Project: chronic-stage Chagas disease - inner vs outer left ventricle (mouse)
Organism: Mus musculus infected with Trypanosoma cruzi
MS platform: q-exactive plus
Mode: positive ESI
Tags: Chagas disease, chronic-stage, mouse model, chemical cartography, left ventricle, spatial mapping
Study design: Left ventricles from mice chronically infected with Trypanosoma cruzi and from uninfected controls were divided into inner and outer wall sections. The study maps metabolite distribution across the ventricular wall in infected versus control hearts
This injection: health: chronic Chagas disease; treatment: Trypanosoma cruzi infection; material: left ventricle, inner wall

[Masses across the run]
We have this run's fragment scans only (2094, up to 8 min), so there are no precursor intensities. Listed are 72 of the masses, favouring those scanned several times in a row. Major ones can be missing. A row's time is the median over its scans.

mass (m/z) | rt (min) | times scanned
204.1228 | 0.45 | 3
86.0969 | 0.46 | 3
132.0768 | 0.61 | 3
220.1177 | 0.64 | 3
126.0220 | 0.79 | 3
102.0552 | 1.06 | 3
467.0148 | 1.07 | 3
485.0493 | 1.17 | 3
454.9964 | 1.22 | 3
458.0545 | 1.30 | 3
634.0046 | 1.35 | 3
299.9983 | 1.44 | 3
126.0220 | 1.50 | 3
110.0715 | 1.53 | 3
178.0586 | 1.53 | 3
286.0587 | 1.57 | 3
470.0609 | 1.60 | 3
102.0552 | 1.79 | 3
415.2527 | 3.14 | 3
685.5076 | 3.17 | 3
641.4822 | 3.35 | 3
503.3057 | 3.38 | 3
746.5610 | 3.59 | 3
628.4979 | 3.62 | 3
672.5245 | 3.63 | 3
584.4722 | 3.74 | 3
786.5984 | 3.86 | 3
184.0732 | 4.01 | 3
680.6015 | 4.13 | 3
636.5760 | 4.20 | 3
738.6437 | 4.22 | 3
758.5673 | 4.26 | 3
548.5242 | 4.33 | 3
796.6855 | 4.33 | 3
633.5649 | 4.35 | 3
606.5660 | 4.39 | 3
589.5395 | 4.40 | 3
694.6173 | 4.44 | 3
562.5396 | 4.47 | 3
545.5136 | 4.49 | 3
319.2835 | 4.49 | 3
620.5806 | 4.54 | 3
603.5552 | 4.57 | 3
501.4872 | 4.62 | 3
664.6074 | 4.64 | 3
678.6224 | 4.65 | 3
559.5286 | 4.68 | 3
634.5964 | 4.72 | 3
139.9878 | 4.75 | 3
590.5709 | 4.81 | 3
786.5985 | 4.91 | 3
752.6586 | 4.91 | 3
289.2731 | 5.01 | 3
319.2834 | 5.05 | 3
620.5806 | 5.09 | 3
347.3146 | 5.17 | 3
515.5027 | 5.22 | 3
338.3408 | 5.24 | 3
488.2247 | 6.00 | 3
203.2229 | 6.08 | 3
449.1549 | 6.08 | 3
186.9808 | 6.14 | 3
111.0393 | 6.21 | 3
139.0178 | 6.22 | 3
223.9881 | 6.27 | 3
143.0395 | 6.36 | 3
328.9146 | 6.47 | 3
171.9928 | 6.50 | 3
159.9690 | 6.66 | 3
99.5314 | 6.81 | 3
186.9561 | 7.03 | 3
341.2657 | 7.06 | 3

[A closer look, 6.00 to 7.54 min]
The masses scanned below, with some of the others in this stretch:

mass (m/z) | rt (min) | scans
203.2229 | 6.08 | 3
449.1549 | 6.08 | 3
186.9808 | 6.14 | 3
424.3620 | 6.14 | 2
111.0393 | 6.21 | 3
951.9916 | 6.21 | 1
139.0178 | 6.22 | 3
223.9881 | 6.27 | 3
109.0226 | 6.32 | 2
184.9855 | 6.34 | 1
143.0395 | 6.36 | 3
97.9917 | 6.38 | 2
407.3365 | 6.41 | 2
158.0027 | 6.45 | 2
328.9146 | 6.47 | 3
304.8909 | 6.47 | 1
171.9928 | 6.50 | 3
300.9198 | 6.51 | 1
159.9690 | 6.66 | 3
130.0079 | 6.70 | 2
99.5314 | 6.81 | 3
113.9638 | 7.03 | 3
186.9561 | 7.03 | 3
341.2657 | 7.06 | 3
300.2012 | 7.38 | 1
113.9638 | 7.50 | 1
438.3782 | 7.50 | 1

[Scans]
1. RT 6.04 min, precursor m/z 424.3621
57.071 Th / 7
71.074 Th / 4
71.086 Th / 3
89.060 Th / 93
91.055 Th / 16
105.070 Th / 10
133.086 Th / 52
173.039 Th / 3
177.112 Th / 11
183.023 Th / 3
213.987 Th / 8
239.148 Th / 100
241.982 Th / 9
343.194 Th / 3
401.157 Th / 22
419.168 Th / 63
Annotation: [M+NH4]+ of C22H46O6; probably Laureth-5, CCCCCCCCCCCCOCCOCCOCCOCCOCCO or a near isomer. Confidence 0.74. Class: Organooxygen compounds.
Possible structures for C22H46O6 [M+NH4]+ (probability):
- Laureth-5, CCCCCCCCCCCCOCCOCCOCCOCCOCCO (22%)
- CCCCCCCCCCC(C)OCCOCCOCCOCCOCCO (20%)
- CCCCCCCCCC(CC)OCCOCCOCCOCCOCCO (10%)
- not listed (48%)
Peak formulas, by exact mass:
- 57.071: C4H9+
- 91.055: C7H7+
- 105.070: C8H9+
- 239.148: C10H23O6+

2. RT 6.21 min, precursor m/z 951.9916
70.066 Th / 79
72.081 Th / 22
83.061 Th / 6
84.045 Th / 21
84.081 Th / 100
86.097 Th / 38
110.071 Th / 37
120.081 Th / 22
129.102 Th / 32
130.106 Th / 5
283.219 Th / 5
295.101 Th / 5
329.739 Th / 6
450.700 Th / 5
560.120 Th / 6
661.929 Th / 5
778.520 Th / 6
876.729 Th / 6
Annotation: By mass alone: 120.081 C8H10N+, 110.071 C5H8N3+, 86.097 C5H12N+, 84.081 C5H10N+, 84.045 C4H6NO+, 83.061 C4H7N2+, 72.081 C4H10N+, 70.066 C4H8N+. Formula: undetermined. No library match.

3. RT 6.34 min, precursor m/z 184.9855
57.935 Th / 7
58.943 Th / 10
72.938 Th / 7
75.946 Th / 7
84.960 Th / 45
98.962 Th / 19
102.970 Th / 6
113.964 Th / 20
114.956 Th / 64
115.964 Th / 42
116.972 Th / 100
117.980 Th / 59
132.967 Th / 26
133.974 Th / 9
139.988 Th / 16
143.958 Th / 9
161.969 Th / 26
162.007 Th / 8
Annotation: Reads as inorganic or metal-containing ion. Confidence 0.80.

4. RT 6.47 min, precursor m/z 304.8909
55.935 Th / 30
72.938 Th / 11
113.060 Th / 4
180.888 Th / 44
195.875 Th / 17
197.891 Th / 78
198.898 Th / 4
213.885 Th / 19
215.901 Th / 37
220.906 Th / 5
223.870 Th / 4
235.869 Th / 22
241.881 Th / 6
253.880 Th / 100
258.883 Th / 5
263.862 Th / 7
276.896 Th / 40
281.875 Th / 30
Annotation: Reads as inorganic or metal-containing ion. Confidence 0.80.

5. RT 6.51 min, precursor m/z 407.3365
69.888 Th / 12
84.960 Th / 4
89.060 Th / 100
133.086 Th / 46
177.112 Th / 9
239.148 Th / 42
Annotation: [M+H]+ of C22H46O6; probably Laureth-5, CCCCCCCCCCCCOCCOCCOCCOCCOCCO or a near isomer. Confidence 0.74. Class: Organooxygen compounds.
Possible structures for C22H46O6 [M+H]+ (probability):
- Laureth-5, CCCCCCCCCCCCOCCOCCOCCOCCOCCO (35%)
- CCCCCCCCC(C)CCOCCOCCOCCOCCOCCO (4%)
- CCCCCCC(C)CCCCOCCOCCOCCOCCOCCO (3%)
- not listed (58%)

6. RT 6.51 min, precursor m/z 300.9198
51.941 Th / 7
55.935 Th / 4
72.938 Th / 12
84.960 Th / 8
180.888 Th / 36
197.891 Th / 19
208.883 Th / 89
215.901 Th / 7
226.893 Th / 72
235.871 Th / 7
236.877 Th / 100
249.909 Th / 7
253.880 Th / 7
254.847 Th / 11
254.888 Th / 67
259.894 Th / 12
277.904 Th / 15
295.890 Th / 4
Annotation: Reads as inorganic or metal-containing ion. Confidence 0.80.

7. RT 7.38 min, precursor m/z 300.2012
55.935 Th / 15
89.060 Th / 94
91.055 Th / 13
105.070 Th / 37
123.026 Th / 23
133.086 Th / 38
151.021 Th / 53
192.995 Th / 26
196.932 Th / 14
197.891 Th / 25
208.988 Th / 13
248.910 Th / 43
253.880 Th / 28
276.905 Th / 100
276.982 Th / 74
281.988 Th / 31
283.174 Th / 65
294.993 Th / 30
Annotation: Ion formula probably C12H30NO7+. Another ion of the same compound would help confirm this.

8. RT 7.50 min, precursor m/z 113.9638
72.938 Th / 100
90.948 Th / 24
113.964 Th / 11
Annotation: Reads as iron adduct ion (FeC2H4NO+). Confidence 0.97.

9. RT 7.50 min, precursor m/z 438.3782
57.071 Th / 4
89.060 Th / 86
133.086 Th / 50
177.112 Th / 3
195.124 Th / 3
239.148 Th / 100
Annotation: Likely formula C23H48O6 ([M+NH4]+, ion C23H52NO6+). Confidence 0.89. Class: Organooxygen compounds.
Possible structures for C23H48O6 [M+NH4]+ (probability):
- 2-[2-[2-[2-(2-tridecoxyethoxy)ethoxy]ethoxy]ethoxy]ethanol, CCCCCCCCCCCCCOCCOCCOCCOCCOCCO (20%)
- CCCCCCCCCCCC(C)OCCOCCOCCOCCOCCO (in silico) (11%)
- not listed (69%)
Peak formulas, by exact mass:
- 57.071: C4H9+
- 239.148: C10H23O6+

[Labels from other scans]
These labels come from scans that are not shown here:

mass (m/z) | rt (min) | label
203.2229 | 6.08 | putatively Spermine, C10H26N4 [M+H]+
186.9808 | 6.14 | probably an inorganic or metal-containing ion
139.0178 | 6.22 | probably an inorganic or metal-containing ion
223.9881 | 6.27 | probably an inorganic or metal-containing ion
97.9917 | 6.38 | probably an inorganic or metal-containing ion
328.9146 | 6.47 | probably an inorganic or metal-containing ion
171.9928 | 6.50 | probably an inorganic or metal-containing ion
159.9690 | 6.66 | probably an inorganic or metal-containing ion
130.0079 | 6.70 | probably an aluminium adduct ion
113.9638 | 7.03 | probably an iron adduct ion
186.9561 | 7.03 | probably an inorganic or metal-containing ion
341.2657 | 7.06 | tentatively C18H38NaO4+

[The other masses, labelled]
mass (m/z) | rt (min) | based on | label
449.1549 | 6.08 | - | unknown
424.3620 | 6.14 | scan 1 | likely Laureth-5 or an isomer, C22H46O6 [M+NH4]+, usually a lab contaminant
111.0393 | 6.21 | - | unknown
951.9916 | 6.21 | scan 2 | unknown
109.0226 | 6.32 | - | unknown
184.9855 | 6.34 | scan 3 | probably an inorganic or metal-containing ion
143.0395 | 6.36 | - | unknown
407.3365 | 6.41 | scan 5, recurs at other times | likely Laureth-5 or an isomer, C22H46O6 [M+H]+, usually a lab contaminant (perhaps background, or a peak's tail)
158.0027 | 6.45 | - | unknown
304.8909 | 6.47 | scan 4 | probably an inorganic or metal-containing ion
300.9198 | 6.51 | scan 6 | probably an inorganic or metal-containing ion
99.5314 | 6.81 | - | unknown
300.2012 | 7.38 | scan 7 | tentatively C12H30NO7+
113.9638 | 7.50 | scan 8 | probably an iron adduct ion
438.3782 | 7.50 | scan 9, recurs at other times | probably C23H48O6 [M+NH4]+ (perhaps background, or a peak's tail)